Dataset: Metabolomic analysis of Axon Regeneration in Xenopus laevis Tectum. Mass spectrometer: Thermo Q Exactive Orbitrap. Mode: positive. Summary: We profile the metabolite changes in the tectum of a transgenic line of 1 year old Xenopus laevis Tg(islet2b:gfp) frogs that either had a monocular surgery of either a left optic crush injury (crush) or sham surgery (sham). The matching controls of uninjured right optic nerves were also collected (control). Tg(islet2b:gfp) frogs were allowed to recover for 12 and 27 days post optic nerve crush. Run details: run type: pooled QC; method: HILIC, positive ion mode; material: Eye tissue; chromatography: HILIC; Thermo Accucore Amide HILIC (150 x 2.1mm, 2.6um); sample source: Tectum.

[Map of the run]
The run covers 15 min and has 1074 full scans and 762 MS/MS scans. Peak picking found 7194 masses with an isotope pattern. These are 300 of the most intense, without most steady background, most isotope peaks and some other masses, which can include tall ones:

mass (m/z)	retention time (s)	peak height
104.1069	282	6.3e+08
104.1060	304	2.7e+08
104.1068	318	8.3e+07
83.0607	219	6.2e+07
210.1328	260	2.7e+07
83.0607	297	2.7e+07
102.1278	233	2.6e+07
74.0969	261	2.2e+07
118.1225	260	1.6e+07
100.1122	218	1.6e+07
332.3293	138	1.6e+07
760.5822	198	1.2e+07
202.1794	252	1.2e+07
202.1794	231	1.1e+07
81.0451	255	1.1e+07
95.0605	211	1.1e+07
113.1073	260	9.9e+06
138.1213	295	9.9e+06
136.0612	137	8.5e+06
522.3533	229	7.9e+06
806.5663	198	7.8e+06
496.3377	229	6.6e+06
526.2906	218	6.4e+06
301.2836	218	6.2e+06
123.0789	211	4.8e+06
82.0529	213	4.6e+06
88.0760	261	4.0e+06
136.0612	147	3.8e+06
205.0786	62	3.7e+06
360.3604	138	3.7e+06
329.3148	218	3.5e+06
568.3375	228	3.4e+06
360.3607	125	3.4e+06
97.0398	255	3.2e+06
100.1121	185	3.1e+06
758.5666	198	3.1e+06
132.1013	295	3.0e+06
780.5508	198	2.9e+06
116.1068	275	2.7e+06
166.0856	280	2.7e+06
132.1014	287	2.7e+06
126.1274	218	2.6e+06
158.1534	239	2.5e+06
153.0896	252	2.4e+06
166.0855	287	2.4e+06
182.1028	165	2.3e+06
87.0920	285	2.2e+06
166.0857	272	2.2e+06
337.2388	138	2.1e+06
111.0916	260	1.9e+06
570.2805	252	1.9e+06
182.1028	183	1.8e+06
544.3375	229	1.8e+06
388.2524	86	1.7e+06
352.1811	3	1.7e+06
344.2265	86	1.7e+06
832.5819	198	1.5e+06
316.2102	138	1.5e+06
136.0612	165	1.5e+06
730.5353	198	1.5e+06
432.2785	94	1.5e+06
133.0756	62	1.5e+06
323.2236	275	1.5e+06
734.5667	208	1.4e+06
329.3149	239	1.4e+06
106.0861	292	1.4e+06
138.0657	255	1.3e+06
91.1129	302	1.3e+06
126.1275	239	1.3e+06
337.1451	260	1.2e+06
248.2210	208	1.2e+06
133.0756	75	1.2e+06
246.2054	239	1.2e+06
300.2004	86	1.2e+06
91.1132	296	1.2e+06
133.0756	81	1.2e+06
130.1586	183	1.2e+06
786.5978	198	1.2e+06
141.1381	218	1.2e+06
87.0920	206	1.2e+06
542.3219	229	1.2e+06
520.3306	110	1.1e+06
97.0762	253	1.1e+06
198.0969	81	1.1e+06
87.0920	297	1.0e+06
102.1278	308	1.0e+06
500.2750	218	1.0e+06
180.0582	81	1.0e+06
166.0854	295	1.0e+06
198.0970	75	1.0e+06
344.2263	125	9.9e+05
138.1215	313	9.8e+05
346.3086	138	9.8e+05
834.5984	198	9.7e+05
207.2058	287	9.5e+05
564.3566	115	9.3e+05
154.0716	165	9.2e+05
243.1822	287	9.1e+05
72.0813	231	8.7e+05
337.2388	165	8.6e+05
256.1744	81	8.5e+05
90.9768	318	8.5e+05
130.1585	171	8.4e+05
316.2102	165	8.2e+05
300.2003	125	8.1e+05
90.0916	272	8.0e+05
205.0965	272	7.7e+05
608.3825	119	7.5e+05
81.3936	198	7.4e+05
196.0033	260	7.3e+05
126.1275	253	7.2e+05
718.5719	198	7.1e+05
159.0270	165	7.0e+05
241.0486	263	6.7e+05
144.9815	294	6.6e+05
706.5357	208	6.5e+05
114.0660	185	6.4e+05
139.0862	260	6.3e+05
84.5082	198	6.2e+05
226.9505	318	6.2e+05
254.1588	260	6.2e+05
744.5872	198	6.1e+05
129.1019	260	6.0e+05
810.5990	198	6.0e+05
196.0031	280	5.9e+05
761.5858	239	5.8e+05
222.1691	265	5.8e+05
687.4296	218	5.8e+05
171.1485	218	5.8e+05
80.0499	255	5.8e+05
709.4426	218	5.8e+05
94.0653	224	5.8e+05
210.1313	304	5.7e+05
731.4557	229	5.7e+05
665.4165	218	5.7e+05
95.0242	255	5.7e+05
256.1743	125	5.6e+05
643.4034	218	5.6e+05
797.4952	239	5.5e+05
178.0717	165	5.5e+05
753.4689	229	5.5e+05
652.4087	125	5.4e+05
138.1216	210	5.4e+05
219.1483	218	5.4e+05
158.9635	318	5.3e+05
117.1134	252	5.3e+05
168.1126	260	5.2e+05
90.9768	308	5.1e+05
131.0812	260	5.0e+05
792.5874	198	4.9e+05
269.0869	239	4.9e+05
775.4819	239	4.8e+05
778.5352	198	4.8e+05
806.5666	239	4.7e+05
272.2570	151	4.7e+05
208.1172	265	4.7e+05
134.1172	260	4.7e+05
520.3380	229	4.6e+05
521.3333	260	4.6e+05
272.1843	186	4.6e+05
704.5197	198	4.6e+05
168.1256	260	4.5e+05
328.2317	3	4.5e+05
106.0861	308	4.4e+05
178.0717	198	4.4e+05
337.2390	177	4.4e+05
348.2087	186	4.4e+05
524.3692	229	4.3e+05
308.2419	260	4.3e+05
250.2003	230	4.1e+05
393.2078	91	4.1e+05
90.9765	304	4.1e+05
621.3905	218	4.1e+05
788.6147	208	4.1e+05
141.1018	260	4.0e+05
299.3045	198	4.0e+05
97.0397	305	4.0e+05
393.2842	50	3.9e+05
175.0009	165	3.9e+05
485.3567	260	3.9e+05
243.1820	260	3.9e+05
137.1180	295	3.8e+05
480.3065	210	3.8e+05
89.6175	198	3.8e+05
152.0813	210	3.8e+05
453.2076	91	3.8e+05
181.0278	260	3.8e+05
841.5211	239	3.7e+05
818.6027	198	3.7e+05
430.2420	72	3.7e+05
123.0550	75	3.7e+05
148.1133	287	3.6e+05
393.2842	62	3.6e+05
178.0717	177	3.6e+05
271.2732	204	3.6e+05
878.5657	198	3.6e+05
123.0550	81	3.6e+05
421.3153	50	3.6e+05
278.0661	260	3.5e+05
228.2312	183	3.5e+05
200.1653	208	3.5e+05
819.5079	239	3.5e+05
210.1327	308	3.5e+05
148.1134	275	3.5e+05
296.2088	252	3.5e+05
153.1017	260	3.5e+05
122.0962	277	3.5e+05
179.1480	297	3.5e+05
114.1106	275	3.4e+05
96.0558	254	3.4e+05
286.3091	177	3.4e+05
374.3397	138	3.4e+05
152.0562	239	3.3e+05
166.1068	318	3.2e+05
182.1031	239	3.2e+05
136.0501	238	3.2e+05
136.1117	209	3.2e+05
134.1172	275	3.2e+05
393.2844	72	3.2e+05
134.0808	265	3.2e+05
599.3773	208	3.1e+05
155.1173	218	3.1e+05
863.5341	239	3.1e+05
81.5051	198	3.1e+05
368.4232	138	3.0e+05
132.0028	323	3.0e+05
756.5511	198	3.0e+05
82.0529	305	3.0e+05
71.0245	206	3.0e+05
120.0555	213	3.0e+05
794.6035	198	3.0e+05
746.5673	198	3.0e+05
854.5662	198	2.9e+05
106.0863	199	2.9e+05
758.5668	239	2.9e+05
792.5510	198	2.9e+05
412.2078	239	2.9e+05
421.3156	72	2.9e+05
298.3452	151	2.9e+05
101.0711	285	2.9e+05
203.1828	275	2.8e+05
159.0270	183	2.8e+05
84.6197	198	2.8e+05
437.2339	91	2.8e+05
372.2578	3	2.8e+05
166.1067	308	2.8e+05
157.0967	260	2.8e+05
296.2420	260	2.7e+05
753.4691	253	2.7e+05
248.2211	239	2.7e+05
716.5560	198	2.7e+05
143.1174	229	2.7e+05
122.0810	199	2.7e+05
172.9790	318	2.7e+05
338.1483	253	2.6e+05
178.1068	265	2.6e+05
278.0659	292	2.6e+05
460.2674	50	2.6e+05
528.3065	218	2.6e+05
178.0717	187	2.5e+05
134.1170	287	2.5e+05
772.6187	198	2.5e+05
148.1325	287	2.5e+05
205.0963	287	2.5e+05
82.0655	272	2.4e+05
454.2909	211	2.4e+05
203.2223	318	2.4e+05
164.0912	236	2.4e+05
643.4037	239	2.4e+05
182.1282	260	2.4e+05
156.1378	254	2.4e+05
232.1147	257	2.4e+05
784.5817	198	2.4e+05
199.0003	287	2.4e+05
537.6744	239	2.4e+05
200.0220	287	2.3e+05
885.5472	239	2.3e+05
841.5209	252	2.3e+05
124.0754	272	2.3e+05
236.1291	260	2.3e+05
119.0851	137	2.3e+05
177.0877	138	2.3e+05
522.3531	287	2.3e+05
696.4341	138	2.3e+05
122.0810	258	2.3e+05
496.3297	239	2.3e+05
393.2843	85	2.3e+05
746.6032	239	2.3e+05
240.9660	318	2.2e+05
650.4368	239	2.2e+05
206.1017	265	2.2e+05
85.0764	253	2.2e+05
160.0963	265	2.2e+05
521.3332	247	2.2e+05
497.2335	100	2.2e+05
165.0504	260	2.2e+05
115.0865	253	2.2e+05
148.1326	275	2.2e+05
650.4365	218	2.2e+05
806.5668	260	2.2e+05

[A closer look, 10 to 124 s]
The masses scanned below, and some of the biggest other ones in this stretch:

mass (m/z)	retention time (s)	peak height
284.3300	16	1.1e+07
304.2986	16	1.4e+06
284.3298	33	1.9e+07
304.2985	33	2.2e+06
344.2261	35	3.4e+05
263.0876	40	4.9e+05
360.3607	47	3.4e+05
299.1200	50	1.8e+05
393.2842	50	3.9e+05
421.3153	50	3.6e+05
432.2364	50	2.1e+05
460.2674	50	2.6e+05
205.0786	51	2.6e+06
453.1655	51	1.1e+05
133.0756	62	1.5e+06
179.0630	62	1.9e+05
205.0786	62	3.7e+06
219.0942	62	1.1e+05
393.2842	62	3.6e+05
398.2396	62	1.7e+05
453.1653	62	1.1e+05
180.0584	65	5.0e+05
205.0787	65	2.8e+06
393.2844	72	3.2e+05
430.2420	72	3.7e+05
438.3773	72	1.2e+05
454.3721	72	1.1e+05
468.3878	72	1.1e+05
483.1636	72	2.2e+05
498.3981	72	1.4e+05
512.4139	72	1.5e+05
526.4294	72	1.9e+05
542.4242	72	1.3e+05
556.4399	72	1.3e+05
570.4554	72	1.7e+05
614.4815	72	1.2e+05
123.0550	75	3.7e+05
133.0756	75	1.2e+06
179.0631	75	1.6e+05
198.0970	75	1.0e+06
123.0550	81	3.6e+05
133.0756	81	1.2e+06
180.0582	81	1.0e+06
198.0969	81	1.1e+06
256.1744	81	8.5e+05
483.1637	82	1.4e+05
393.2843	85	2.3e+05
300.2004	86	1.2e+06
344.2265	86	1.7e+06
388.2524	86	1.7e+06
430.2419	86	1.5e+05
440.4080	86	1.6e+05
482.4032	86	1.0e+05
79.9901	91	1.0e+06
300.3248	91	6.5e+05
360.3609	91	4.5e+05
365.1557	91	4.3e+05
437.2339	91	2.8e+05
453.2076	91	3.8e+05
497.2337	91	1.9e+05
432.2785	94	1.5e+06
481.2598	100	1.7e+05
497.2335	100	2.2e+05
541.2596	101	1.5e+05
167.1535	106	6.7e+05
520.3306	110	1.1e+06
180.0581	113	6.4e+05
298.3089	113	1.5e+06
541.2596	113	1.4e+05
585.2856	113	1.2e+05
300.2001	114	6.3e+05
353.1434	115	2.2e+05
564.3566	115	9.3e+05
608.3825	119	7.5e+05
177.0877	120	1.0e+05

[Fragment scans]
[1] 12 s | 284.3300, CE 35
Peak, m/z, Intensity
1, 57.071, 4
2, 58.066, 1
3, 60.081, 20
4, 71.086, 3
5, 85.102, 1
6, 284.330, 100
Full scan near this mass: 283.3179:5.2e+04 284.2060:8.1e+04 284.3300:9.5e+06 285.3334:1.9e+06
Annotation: C19H42N+; most likely C19H42N as [M]+. No structure assigned. (p = 1.00).
Possible structures for C19H42N [M]+ (probability): cetrimonium, CCCCCCCCCCCCCCCC[N+](C)(C)C, p=14%; not listed, p=86%
Peak assignments: m/z 57.071 C4H9+; m/z 58.066 C3H8N+; m/z 60.081 C3H10N+; m/z 71.086 C5H11+; m/z 85.102 C6H13+ (C13H29N lost); m/z 284.330 C19H42N+ (precursor)

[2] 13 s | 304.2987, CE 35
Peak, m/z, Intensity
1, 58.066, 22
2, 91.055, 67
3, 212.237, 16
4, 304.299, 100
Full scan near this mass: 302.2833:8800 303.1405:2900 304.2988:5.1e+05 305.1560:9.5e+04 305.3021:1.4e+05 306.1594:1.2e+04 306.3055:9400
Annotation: [M]+ of C21H38N: Benzododecinium, CCCCCCCCCCCC[N+](C)(C)Cc1ccccc1, or an isomer much like it. (p = 0.97). Likely class: Benzene and substituted derivatives.
Peak assignments: m/z 58.066 C3H8N+; m/z 91.055 C7H7+; m/z 212.237 C14H30N+ (C7H8 lost); m/z 304.299 C21H38N+ (precursor)

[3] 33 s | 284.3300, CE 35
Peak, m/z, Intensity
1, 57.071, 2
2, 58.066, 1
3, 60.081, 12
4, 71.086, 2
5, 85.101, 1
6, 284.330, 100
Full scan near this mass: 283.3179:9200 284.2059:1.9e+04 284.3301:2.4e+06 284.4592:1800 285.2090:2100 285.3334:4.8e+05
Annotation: C19H42N+; most likely C19H42N as [M]+. No structure assigned. (p = 1.00).
Possible structures for C19H42N [M]+ (probability): cetrimonium, CCCCCCCCCCCCCCCC[N+](C)(C)C, p=14%; not listed, p=86%
Peak assignments: m/z 57.071 C4H9+; m/z 58.066 C3H8N+; m/z 60.081 C3H10N+; m/z 71.086 C5H11+; m/z 85.101 C6H13+ (C13H29N lost); m/z 284.330 C19H42N+ (precursor)

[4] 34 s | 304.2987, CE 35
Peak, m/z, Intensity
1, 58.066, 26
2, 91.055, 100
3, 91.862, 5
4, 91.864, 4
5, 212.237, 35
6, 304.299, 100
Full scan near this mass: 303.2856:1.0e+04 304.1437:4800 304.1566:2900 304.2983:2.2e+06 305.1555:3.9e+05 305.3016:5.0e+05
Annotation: [M]+ of C21H38N: Benzododecinium, CCCCCCCCCCCC[N+](C)(C)Cc1ccccc1, or an isomer much like it. (p = 0.96). Likely class: Benzene and substituted derivatives.
Peak assignments: m/z 58.066 C3H8N+; m/z 91.055 C7H7+; m/z 212.237 C14H30N+ (C7H8 lost); m/z 304.299 C21H38N+ (precursor)

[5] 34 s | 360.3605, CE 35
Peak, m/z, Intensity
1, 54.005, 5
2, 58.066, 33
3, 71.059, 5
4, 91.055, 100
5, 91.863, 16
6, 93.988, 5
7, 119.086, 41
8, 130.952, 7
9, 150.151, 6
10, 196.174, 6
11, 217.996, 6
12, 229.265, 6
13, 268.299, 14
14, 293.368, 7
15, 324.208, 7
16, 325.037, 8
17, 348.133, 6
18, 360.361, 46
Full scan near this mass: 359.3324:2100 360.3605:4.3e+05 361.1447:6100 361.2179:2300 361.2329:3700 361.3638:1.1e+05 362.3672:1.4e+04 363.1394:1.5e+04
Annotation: Low-mass fragments fit 119.086 C9H11+, 91.055 C7H7+. Commonly read as 91.055 (benzyl or tropylium), though other structures fit.

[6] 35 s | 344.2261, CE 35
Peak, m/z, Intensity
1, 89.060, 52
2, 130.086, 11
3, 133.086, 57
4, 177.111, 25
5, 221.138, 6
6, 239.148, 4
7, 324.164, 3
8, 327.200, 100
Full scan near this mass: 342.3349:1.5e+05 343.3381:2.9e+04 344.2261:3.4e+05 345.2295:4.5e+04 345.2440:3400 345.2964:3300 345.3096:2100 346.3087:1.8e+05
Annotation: C14H30O8, seen as [M+NH4]+; assigned to heptaethylene glycol, OCCOCCOCCOCCOCCOCCOCCO. (p = 0.93). Likely class: Organooxygen compounds.
Possible structures for C14H30O8 [M+NH4]+ (probability): heptaethylene glycol, OCCOCCOCCOCCOCCOCCOCCO, p=93%; not listed, p=7%
Peak assignments: m/z 89.060 C4H9O2+; m/z 133.086 C6H13O3+; m/z 177.111 C8H17O4+; m/z 327.200 C14H31O8+ (NH3 lost)

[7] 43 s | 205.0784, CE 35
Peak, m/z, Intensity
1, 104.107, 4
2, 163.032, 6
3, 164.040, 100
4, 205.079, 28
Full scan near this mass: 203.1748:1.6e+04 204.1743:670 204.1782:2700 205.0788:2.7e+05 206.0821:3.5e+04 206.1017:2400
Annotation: Composition C11H13N2S+; not identified further. (p = 0.99).
Peak assignments: m/z 163.032 C8H7N2S+ (C3H6 lost); m/z 164.040 C8H8N2S+•; m/z 205.079 C11H13N2S+ (precursor)

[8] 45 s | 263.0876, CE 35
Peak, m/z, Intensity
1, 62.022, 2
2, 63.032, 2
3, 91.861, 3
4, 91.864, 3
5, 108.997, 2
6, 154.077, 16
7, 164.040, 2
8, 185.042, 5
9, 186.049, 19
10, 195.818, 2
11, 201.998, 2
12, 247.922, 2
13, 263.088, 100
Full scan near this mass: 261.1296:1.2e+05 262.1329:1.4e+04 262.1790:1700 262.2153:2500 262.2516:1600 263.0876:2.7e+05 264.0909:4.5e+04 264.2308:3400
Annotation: Ranked ion formulas (unconfirmed): C18H15S+ 0.59. Losses from the precursor: C6H6 to 185.042.

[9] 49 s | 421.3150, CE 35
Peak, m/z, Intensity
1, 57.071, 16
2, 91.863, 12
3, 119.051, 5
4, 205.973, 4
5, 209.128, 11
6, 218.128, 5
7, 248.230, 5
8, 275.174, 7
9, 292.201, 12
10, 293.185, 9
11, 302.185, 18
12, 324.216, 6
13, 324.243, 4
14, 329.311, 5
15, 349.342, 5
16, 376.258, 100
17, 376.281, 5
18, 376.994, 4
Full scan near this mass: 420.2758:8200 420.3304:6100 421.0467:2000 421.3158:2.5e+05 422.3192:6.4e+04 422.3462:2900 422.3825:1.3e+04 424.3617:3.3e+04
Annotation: Best ion formula, uncertain: C23H41N4O3+. (p = 0.67).
Peak assignments: m/z 57.071 C4H9+; m/z 209.128 C11H17N2O2+; m/z 218.128 C12H16N3O+; m/z 275.174 C16H23N2O2+ (C7H18N2O lost); m/z 293.185 C16H25N2O3+ (C7H16N2 lost); m/z 324.243 C21H30N3+; m/z 376.258 C21H34N3O3+ (C2H7N lost)

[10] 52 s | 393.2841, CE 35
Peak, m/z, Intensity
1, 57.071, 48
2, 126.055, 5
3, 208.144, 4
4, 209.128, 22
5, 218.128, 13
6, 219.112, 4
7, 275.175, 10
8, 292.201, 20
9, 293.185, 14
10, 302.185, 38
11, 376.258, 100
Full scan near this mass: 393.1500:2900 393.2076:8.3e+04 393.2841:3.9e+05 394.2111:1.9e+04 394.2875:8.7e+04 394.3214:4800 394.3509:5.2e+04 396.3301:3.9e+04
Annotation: [M+NH4]+ of C21H33N3O3; best candidate, uncertain: CC(C)(C)C(=O)Nc1cc(NC(=O)C(C)(C)C)cc(NC(=O)C(C)(C)C)c1. (p = 0.58). Likely class: Benzene and substituted derivatives.
Possible structures for C21H33N3O3 [M+NH4]+ (probability): CC(C)(C)C(=O)Nc1cc(NC(=O)C(C)(C)C)cc(NC(=O)C(C)(C)C)c1, p=58%; not listed, p=42%
Peak assignments: m/z 57.071 C4H9+; m/z 126.055 C6H8NO2+; m/z 208.144 C11H18N3O+ (C10H19NO2 lost); m/z 209.128 C11H17N2O2+ (C10H20N2O lost); m/z 218.128 C12H16N3O+ (C9H21NO2 lost); m/z 219.112 C12H15N2O2+ (C9H22N2O lost); m/z 275.175 C16H23N2O2+ (C5H14N2O lost); m/z 292.201 C16H26N3O2+ (C5H11NO lost); m/z 293.185 C16H25N2O3+ (C5H12N2 lost); m/z 376.258 C21H34N3O3+ (NH3 lost)

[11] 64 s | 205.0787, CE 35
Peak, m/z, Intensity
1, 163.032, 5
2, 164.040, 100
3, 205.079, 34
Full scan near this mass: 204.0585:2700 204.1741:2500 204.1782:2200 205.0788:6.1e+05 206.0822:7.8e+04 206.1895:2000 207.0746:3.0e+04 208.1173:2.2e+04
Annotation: C11H13N2S+; most likely C11H12N2S as [M+H]+. No structure assigned. (p = 0.77).
Possible structures for C11H12N2S [M+H]+ (probability): 1-methyl-2-prop-2-enylsulfanylbenzimidazole, C=CCSc1nc2ccccc2n1C, p=11%; not listed, p=89%
Peak assignments: m/z 163.032 C8H7N2S+ (C3H6 lost); m/z 164.040 C8H8N2S+•; m/z 205.079 C11H13N2S+ (precursor)

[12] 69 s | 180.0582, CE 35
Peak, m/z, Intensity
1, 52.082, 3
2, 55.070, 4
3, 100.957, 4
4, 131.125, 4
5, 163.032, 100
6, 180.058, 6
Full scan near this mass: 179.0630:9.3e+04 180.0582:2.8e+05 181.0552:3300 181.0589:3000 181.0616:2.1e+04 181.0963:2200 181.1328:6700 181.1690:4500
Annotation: C8H10N3S+; most likely C8H9N3S as [M+H]+. No structure assigned. (p = 0.82).
Peak assignments: m/z 163.032 C8H7N2S+ (NH3 lost); m/z 180.058 C8H10N3S+ (precursor)

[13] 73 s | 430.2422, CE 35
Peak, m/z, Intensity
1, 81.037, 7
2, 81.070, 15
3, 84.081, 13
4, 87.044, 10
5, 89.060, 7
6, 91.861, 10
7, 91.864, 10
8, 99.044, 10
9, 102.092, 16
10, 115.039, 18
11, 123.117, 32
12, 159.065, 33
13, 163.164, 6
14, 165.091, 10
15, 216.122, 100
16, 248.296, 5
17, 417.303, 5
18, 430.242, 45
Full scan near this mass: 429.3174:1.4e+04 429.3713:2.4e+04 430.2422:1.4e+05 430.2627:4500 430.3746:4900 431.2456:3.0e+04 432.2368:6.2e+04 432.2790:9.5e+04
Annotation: [M+H]+ of C21H35NO8, probably COC(=O)CCC(=O)OCCN1C(C)(C)CC(OC(=O)CCC(=O)OC)CC1(C)C. (p = 0.74).
Possible structures for C21H35NO8 [M+H]+ (probability): COC(=O)CCC(=O)OCCN1C(C)(C)CC(OC(=O)CCC(=O)OC)CC1(C)C, p=74%; not listed, p=26%
Peak assignments: m/z 81.070 C6H9+; m/z 84.081 C5H10N+ tetrahydropyridinium (piperidine type); m/z 87.044 C4H7O2+; m/z 89.060 C4H9O2+; m/z 99.044 C5H7O2+; m/z 102.092 C5H12NO+; m/z 115.039 C5H7O3+; m/z 123.117 C9H15+; m/z 159.065 C7H11O4+; m/z 165.091 C10H13O2+; m/z 216.122 C10H18NO4+; m/z 430.242 C21H36NO8+ (precursor)

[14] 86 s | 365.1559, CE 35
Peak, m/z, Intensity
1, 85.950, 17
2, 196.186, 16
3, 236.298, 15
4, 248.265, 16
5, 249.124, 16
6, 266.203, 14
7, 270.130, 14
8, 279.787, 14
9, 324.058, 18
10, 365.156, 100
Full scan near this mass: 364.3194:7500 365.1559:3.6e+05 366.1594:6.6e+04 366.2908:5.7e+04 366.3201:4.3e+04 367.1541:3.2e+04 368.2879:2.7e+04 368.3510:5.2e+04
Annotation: Composition C14H30KO8+; not identified further. This ion alone may not settle the call.

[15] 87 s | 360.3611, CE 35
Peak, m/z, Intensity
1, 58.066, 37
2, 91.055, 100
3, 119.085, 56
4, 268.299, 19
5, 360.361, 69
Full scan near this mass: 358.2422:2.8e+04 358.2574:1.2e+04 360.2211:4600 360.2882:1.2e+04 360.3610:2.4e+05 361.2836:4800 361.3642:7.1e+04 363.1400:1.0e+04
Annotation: C25H46N+; most likely C25H46N as [M]+. No structure assigned. (p = 0.97). Likely class: Benzene and substituted derivatives.
Possible structures for C25H46N [M]+ (probability): (4-ethylphenyl)methyl-dimethyl-tetradecylazanium, CCCCCCCCCCCCCC[N+](C)(C)Cc1ccc(CC)cc1, p=49%; Cetalkonium, CCCCCCCCCCCCCCCC[N+](C)(C)Cc1ccccc1, p=13%; not listed, p=38%
Peak assignments: m/z 58.066 C3H8N+; m/z 91.055 C7H7+; m/z 119.085 C9H11+; m/z 268.299 C18H38N+ (C7H8 lost); m/z 360.361 C25H46N+ (precursor)

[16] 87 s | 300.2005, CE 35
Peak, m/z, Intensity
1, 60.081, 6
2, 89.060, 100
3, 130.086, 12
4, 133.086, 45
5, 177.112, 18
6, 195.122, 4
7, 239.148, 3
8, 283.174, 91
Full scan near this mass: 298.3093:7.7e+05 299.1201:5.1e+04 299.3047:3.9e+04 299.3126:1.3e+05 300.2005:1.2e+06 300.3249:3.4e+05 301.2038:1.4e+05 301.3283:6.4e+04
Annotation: C12H26O7, seen as [M+NH4]+; assigned to Hexaethylene glycol, OCCOCCOCCOCCOCCOCCO. (p = 0.93). Likely class: Organooxygen compounds.
Possible structures for C12H26O7 [M+NH4]+ (probability): Hexaethylene glycol, OCCOCCOCCOCCOCCOCCO, p=93%; not listed, p=7%
Peak assignments: m/z 89.060 C4H9O2+; m/z 133.086 C6H13O3+; m/z 195.122 C8H19O5+ (C4H11NO2 lost); m/z 283.174 C12H27O7+ (NH3 lost)

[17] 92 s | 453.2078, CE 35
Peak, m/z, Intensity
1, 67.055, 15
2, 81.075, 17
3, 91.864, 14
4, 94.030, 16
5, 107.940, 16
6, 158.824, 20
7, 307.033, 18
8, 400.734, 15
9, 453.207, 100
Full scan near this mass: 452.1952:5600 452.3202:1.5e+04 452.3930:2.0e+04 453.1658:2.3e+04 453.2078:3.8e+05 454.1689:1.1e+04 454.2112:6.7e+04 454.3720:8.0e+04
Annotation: Composition C18H38KO10+; not identified further. This ion alone may not settle the call. Much of the strong signal is not assigned to this ion.

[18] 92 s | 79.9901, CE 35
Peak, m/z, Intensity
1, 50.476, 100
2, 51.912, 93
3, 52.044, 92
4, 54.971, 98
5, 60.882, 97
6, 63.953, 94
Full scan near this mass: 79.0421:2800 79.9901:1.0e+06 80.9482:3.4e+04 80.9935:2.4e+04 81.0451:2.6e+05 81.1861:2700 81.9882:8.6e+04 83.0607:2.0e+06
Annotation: Likely inorganic or metal-containing ion. (p = 0.65)

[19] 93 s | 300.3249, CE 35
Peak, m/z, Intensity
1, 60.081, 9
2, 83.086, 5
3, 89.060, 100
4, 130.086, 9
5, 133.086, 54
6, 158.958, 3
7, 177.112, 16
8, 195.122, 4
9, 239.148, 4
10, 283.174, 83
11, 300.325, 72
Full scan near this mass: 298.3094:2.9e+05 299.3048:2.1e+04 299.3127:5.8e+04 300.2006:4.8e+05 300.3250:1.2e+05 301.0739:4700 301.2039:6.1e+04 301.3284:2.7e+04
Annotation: Best ion formula, uncertain: C19H42NO+. This ion alone may not settle the call. Much of the strong signal is not assigned to this ion. The spectrum may be mixed.

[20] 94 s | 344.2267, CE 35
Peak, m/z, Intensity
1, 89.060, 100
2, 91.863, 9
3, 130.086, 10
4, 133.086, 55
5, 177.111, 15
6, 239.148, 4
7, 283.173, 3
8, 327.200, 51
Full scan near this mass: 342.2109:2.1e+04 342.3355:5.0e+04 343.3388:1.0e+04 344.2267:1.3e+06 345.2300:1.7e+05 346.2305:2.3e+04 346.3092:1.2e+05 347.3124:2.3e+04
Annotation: C14H30O8, seen as [M+NH4]+; assigned to heptaethylene glycol, OCCOCCOCCOCCOCCOCCOCCO. (p = 0.95). Likely class: Organooxygen compounds.
Possible structures for C14H30O8 [M+NH4]+ (probability): heptaethylene glycol, OCCOCCOCCOCCOCCOCCOCCO, p=95%; not listed, p=5%
Peak assignments: m/z 89.060 C4H9O2+; m/z 133.086 C6H13O3+; m/z 177.111 C8H17O4+

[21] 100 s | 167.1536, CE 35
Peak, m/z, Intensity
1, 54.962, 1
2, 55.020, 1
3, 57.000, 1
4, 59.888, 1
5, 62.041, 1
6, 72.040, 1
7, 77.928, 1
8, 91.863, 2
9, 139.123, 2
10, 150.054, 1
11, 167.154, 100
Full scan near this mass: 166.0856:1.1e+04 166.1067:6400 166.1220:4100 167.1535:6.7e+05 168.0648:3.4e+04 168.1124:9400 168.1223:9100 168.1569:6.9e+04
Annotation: Composition C10H19N2+; not identified further. This scan alone may not settle the call.

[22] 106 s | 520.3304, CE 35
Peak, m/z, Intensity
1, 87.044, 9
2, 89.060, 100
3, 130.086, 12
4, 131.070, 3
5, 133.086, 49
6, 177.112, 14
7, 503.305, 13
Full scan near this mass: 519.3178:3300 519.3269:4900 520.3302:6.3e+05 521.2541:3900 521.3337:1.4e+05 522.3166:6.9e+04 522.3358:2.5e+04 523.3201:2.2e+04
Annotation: Composition C22H50NO12+; not identified further. (p = 0.98). Likely class: Organooxygen compounds.
Peak assignments: m/z 87.044 C4H7O2+; m/z 89.060 C4H9O2+; m/z 133.086 C6H13O3+; m/z 177.112 C8H17O4+; m/z 503.305 C22H47O12+ (NH3 lost)

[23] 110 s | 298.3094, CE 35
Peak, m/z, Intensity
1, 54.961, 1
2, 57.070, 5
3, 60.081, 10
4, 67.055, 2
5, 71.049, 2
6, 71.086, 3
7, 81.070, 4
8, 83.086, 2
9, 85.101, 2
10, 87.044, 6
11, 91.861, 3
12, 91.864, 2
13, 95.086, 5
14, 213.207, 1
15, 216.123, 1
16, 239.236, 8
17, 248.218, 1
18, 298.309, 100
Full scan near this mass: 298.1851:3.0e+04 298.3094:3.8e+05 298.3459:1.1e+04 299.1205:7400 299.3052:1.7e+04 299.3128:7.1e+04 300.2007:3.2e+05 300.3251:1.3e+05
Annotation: Composition C19H40NO+; not identified further. (p = 0.98).
Possible structures for C19H40NO [M]+ (probability): trimethyl(5-oxohexadecyl)azanium, CCCCCCCCCCCC(=O)CCCC[N+](C)(C)C, p=13%; CCCCCCCCCCCCC(=O)CCC[N+](C)(C)C (in silico), p=6%; not listed, p=81%
Peak assignments: m/z 57.070 C4H9+; m/z 60.081 C3H10N+; m/z 67.055 C5H7+; m/z 71.049 C4H7O+; m/z 71.086 C5H11+; m/z 81.070 C6H9+; m/z 83.086 C6H11+; m/z 85.101 C6H13+; m/z 95.086 C7H11+; m/z 239.236 C16H31O+ (C3H9N lost); m/z 298.309 C19H40NO+ (precursor)

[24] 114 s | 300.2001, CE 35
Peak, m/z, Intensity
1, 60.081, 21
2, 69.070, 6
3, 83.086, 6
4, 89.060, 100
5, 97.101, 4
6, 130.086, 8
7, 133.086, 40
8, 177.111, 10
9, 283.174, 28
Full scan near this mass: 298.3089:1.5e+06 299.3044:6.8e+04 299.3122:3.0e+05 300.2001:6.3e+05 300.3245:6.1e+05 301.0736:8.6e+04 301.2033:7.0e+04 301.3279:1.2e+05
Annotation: Composition C12H30NO7+; not identified further. (p = 1.00). Likely class: Organooxygen compounds.
Peak assignments: m/z 69.070 C5H9+; m/z 83.086 C6H11+; m/z 89.060 C4H9O2+; m/z 133.086 C6H13O3+; m/z 283.174 C12H27O7+ (NH3 lost)

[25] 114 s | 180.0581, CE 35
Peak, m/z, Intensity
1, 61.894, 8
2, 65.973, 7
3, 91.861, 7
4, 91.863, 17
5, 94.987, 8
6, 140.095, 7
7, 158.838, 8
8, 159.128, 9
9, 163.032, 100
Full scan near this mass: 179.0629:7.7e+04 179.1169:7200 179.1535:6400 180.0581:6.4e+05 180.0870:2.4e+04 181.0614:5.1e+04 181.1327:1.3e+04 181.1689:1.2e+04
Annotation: C8H10N3S+; most likely C8H9N3S as [M+H]+. No structure assigned. This scan alone may not settle the call. (p = 0.75).
Peak assignments: m/z 163.032 C8H7N2S+ (NH3 lost)

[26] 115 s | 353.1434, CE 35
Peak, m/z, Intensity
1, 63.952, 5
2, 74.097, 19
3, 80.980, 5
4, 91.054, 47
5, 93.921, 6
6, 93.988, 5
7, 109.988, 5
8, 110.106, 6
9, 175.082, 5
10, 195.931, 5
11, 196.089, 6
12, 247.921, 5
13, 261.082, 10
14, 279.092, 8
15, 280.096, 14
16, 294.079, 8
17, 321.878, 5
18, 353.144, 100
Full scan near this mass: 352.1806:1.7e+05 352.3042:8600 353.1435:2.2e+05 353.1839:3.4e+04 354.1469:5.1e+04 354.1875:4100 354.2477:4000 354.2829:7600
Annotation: Best ion formula, uncertain: C25H22P+. This scan alone may not settle the call.

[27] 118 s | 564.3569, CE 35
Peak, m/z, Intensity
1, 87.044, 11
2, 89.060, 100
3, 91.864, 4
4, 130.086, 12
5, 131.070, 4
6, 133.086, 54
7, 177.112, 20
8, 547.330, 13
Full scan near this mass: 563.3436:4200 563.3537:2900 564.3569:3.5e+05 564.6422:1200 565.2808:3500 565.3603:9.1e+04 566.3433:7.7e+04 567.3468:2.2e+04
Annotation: Composition C24H54NO13+; not identified further. (p = 1.00).
Peak assignments: m/z 87.044 C4H7O2+; m/z 89.060 C4H9O2+; m/z 133.086 C6H13O3+; m/z 177.112 C8H17O4+; m/z 547.330 C24H51O13+ (NH3 lost)

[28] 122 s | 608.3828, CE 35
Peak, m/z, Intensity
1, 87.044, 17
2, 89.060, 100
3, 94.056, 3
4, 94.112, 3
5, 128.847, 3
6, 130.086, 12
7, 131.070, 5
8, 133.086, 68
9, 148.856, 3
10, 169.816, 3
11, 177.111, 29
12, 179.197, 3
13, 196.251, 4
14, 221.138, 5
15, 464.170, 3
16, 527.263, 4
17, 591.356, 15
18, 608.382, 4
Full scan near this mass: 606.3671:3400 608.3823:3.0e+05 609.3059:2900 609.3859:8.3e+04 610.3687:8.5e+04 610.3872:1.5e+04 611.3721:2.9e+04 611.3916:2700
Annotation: Composition C26H58NO14+; not identified further. (p = 0.99). Likely class: Organooxygen compounds.
Peak assignments: m/z 87.044 C4H7O2+; m/z 89.060 C4H9O2+; m/z 131.070 C6H11O3+; m/z 133.086 C6H13O3+; m/z 177.111 C8H17O4+; m/z 221.138 C10H21O5+; m/z 608.382 C26H58NO14+ (precursor)

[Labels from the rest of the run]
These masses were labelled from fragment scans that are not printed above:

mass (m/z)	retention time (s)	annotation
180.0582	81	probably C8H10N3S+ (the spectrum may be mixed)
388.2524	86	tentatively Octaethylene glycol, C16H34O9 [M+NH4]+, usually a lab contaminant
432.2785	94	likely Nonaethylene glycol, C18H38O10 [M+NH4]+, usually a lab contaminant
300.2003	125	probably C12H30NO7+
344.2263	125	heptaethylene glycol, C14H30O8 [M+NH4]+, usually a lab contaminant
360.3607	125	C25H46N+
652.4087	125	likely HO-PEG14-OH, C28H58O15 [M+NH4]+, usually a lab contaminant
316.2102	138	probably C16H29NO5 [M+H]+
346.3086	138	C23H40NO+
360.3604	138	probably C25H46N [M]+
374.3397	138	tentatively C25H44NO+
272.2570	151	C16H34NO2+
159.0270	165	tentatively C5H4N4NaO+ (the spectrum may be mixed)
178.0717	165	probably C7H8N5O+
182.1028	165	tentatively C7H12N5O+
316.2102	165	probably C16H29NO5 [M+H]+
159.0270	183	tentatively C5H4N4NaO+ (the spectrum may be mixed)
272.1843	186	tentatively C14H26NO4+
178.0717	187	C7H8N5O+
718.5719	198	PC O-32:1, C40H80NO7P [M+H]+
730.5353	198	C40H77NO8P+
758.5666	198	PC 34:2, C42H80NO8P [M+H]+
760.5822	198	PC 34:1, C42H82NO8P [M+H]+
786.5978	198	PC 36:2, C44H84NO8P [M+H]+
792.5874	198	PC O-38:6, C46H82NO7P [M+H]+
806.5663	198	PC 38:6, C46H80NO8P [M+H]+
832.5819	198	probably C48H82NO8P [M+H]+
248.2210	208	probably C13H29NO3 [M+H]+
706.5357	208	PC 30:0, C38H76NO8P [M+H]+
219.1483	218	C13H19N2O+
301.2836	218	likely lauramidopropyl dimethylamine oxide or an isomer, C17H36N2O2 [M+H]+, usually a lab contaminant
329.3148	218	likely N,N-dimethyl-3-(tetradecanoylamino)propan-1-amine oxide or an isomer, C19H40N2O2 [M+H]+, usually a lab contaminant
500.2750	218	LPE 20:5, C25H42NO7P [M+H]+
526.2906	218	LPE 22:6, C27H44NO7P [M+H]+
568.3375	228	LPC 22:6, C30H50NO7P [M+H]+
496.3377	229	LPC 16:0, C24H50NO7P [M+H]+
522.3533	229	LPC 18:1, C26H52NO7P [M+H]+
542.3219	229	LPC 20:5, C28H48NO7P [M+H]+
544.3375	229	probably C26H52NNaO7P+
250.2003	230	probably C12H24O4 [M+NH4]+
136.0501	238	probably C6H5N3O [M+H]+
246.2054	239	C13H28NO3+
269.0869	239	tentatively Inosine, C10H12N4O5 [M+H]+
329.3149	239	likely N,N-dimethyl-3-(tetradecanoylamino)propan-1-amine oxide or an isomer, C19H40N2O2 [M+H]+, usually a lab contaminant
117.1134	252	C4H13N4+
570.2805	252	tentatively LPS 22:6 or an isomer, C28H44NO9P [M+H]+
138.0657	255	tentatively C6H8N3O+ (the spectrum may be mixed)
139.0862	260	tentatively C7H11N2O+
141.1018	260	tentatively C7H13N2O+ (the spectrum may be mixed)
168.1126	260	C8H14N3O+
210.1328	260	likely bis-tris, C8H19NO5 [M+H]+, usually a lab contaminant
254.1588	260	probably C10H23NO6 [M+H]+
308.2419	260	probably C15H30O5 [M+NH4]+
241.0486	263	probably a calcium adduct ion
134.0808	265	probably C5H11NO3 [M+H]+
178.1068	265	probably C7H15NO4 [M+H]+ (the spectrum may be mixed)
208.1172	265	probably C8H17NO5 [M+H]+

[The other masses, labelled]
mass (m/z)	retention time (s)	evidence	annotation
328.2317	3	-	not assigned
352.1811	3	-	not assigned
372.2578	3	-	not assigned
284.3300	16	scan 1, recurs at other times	probably C19H42N [M]+ (perhaps background, or a peak's tail)
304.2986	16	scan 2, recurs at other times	Benzododecinium or an isomer, C21H38N [M]+, usually a lab contaminant (perhaps background, or a peak's tail)
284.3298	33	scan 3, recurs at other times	probably C19H42N [M]+ (perhaps background, or a peak's tail)
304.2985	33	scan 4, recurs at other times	Benzododecinium or an isomer, C21H38N [M]+, usually a lab contaminant (perhaps background, or a peak's tail)
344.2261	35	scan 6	heptaethylene glycol, C14H30O8 [M+NH4]+, usually a lab contaminant
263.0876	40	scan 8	not assigned
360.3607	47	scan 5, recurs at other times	not assigned (perhaps background, or a peak's tail)
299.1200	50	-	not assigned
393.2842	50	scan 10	tentatively CC(C)(C)C(=O)Nc1cc(NC(=O)C(C)(C)C)cc(NC(=O)C(C)(C)C)c1, C21H33N3O3 [M+NH4]+, usually a lab contaminant
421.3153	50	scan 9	tentatively C23H41N4O3+
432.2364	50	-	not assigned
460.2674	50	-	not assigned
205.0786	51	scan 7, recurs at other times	C11H13N2S+ (perhaps background, or a peak's tail)
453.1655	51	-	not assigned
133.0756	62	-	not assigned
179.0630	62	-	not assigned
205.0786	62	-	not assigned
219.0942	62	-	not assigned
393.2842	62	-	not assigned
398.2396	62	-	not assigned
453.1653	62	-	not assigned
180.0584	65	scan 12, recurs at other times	probably C8H9N3S [M+H]+ (perhaps background, or a peak's tail)
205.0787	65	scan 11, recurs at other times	probably C11H12N2S [M+H]+ (perhaps background, or a peak's tail)
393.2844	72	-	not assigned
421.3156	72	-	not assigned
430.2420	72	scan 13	likely COC(=O)CCC(=O)OCCN1C(C)(C)CC(OC(=O)CCC(=O)OC)CC1(C)C, C21H35NO8 [M+H]+, usually a lab contaminant
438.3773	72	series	likely an ethoxylated polymer, one of a series 44.026 Da apart in neutral mass
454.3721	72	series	likely an ethoxylated polymer, one of a series 44.026 Da apart in neutral mass
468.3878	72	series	likely an ethoxylated polymer, one of a series 44.026 Da apart in neutral mass
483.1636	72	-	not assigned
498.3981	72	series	likely an ethoxylated polymer, one of a series 44.026 Da apart in neutral mass
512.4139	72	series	likely an ethoxylated polymer, one of a series 44.026 Da apart in neutral mass
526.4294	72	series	likely an ethoxylated polymer, one of a series 44.026 Da apart in neutral mass
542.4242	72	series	likely an ethoxylated polymer, one of a series 44.026 Da apart in neutral mass
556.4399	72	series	likely an ethoxylated polymer, one of a series 44.026 Da apart in neutral mass
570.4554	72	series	likely an ethoxylated polymer, one of a series 44.026 Da apart in neutral mass
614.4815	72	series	likely an ethoxylated polymer, one of a series 44.026 Da apart in neutral mass
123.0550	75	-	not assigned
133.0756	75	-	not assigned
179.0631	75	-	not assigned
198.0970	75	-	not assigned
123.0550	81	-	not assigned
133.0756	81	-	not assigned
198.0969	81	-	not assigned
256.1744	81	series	likely an ethoxylated polymer, one of a series 44.026 Da apart in neutral mass
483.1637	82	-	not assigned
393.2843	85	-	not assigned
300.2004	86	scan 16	Hexaethylene glycol, C12H26O7 [M+NH4]+, usually a lab contaminant
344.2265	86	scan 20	heptaethylene glycol, C14H30O8 [M+NH4]+, usually a lab contaminant
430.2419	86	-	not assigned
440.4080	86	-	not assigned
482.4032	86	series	likely an ethoxylated polymer, one of a series 44.026 Da apart in neutral mass
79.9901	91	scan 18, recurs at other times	probably an inorganic or metal-containing ion (perhaps background, or a peak's tail)
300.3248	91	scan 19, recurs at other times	tentatively C19H42NO+ (the spectrum may be mixed) (perhaps background, or a peak's tail)
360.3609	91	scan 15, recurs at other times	probably C25H46N [M]+ (perhaps background, or a peak's tail)
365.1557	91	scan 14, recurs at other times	probably C14H30KO8+ (perhaps background, or a peak's tail)
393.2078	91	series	likely an ethoxylated polymer, one of a series 44.026 Da apart in neutral mass
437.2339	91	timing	probably [M+Na]+ of the molecule that gives 432.2785 (likely Nonaethylene glycol), usually a lab contaminant
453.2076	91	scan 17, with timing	probably [M+K]+ of the molecule that gives 432.2785 (likely Nonaethylene glycol), usually a lab contaminant
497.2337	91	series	likely an ethoxylated polymer, one of a series 44.026 Da apart in neutral mass
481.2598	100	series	likely an ethoxylated polymer, one of a series 44.026 Da apart in neutral mass
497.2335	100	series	likely an ethoxylated polymer, one of a series 44.026 Da apart in neutral mass
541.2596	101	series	likely an ethoxylated polymer, one of a series 44.026 Da apart in neutral mass
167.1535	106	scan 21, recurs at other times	probably C10H19N2+ (perhaps background, or a peak's tail)
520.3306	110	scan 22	C22H50NO12+, in a PEG-type series, so probably a contaminant
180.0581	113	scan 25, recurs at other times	probably C8H9N3S [M+H]+ (perhaps background, or a peak's tail)
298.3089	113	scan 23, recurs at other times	C19H40NO+ (perhaps background, or a peak's tail)
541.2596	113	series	likely an ethoxylated polymer, one of a series 44.026 Da apart in neutral mass
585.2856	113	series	likely an ethoxylated polymer, one of a series 44.026 Da apart in neutral mass
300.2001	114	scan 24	C12H30NO7+
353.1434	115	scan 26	tentatively C25H22P+
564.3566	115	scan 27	C24H54NO13+, in a PEG-type series, so probably a contaminant
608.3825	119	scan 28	C26H58NO14+, in a PEG-type series, so probably a contaminant
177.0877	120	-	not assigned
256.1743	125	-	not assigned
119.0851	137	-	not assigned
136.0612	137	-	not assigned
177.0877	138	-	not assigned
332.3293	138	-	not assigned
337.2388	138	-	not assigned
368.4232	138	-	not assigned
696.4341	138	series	likely an ethoxylated polymer, one of a series 44.026 Da apart in neutral mass
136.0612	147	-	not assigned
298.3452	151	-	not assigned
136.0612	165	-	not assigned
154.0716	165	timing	probably [M+NH4]+ of the molecule that gives 159.0270 (tentatively C5H4N4O)
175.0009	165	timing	probably [M+K]+ of the molecule that gives 159.0270 (tentatively C5H4N4O)
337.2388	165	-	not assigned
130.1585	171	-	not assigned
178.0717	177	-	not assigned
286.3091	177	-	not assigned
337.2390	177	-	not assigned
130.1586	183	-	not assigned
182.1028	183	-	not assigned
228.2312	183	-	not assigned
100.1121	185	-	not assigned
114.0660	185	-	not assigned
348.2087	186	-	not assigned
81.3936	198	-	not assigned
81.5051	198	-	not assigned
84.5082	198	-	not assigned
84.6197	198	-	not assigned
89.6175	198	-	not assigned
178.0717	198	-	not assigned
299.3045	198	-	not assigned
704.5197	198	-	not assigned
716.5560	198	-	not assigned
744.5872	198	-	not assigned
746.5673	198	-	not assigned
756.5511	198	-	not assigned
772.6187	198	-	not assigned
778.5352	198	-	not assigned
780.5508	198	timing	probably [M+Na]+ of the molecule that gives 758.5666 (PC 34:2)
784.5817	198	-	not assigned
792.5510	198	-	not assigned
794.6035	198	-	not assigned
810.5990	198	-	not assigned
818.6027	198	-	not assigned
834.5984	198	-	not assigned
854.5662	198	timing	probably [M+Na]+ of the molecule that gives 832.5819 (C48H82NO8P)
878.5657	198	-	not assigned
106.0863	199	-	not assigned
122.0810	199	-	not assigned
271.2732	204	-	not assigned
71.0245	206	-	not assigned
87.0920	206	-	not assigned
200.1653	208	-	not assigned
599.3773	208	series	likely an ethoxylated polymer, one of a series 44.026 Da apart in neutral mass
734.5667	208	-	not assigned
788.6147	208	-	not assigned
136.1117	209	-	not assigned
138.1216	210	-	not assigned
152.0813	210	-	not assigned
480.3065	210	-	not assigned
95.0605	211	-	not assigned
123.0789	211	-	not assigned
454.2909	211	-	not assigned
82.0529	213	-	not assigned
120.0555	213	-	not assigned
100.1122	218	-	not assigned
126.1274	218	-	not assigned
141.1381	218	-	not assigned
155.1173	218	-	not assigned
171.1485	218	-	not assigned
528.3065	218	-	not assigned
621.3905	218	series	likely an ethoxylated polymer, one of a series 44.026 Da apart in neutral mass
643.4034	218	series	likely an ethoxylated polymer, one of a series 44.026 Da apart in neutral mass
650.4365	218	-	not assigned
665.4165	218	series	likely an ethoxylated polymer, one of a series 44.026 Da apart in neutral mass
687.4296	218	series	likely an ethoxylated polymer, one of a series 44.026 Da apart in neutral mass
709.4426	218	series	likely an ethoxylated polymer, one of a series 44.026 Da apart in neutral mass
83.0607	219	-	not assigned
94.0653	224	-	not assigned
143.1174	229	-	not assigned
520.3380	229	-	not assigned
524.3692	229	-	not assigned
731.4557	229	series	likely an ethoxylated polymer, one of a series 44.026 Da apart in neutral mass
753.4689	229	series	likely an ethoxylated polymer, one of a series 44.026 Da apart in neutral mass
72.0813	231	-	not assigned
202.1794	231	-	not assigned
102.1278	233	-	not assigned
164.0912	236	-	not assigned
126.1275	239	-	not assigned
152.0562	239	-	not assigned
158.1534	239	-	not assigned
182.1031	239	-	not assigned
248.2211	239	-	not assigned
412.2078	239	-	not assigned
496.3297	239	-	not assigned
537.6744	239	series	likely an ethoxylated polymer, one of a series 44.026 Da apart in neutral mass
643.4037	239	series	likely an ethoxylated polymer, one of a series 44.026 Da apart in neutral mass
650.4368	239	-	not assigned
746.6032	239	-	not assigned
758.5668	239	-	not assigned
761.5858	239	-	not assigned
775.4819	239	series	likely an ethoxylated polymer, one of a series 44.026 Da apart in neutral mass
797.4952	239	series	likely an ethoxylated polymer, one of a series 44.026 Da apart in neutral mass
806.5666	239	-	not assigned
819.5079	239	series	likely an ethoxylated polymer, one of a series 44.026 Da apart in neutral mass
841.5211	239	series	likely an ethoxylated polymer, one of a series 44.026 Da apart in neutral mass
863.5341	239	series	likely an ethoxylated polymer, one of a series 44.026 Da apart in neutral mass
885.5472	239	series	likely an ethoxylated polymer, one of a series 44.026 Da apart in neutral mass
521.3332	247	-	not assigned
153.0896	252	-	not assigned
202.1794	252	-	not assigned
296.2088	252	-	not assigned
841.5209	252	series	likely an ethoxylated polymer, one of a series 44.026 Da apart in neutral mass
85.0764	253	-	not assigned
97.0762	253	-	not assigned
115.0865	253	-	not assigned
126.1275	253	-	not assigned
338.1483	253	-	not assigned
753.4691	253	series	likely an ethoxylated polymer, one of a series 44.026 Da apart in neutral mass
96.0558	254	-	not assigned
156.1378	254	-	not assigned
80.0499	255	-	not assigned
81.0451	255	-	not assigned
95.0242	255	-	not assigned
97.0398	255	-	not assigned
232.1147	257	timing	probably [M+Na]+ of the molecule that gives 210.1328 (likely bis-tris), usually a lab contaminant
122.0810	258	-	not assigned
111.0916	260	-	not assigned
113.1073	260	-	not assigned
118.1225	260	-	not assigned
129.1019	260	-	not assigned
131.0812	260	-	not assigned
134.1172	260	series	likely an ethoxylated polymer, one of a series 44.026 Da apart in neutral mass
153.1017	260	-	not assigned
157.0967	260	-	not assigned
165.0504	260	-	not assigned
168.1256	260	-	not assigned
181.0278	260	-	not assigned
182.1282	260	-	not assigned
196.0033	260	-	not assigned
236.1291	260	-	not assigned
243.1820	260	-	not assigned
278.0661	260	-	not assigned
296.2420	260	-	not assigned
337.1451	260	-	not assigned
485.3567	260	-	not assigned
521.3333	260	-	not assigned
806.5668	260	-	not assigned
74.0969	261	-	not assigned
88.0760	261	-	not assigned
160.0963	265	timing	probably [M+H-H2O]+ of the molecule that gives 178.1068 (C7H15NO4)
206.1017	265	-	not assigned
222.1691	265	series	likely an ethoxylated polymer, one of a series 44.026 Da apart in neutral mass
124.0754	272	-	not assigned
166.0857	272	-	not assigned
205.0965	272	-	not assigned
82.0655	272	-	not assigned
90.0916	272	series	likely an ethoxylated polymer, one of a series 44.026 Da apart in neutral mass
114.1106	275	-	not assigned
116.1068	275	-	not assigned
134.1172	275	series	likely an ethoxylated polymer, one of a series 44.026 Da apart in neutral mass
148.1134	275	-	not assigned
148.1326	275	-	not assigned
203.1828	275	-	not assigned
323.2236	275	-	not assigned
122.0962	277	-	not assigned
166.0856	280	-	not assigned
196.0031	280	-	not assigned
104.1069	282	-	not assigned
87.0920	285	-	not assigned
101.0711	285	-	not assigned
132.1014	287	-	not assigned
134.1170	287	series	likely an ethoxylated polymer, one of a series 44.026 Da apart in neutral mass
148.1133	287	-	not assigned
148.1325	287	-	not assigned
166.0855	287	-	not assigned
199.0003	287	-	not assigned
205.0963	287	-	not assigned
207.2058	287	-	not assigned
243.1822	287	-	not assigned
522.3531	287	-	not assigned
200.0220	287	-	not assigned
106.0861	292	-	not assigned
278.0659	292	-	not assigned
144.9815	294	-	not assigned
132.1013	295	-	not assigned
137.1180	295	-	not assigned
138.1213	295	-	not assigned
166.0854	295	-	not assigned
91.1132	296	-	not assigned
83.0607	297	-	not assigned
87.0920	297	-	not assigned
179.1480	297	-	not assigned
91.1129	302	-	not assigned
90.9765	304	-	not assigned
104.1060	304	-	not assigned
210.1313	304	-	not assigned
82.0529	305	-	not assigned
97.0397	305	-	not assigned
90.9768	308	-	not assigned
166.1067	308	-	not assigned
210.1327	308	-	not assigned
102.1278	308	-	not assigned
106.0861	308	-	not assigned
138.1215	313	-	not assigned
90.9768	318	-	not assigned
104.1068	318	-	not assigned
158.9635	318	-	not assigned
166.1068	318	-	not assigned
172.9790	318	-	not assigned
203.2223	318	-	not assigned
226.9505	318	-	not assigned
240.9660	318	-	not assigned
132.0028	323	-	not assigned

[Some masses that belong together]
- At 94 s, 3 masses probably come from one molecule, likely Nonaethylene glycol (C18H38O10), usually a lab contaminant: 432.2785 [M+NH4]+, 437.2339 [M+Na]+ and 453.2076 [M+K]+.
- At 165 s, 3 masses probably come from one molecule, C5H4N4O: 159.0270 [M+Na]+, 154.0716 [M+NH4]+ and 175.0009 [M+K]+.
- At 198 s, 2 masses probably come from one molecule, PC 34:2 (C42H80NO8P): 758.5666 [M+H]+ and 780.5508 [M+Na]+.
- At 198 s, 2 masses probably come from one molecule, C48H82NO8P: 832.5819 [M+H]+ and 854.5662 [M+Na]+.
- At 260 s, 2 masses probably come from one molecule, likely bis-tris (C8H19NO5), usually a lab contaminant: 210.1328 [M+H]+ and 232.1147 [M+Na]+.
- At 265 s, 2 masses probably come from one molecule, C7H15NO4: 178.1068 [M+H]+ and 160.0963 [M+H-H2O]+.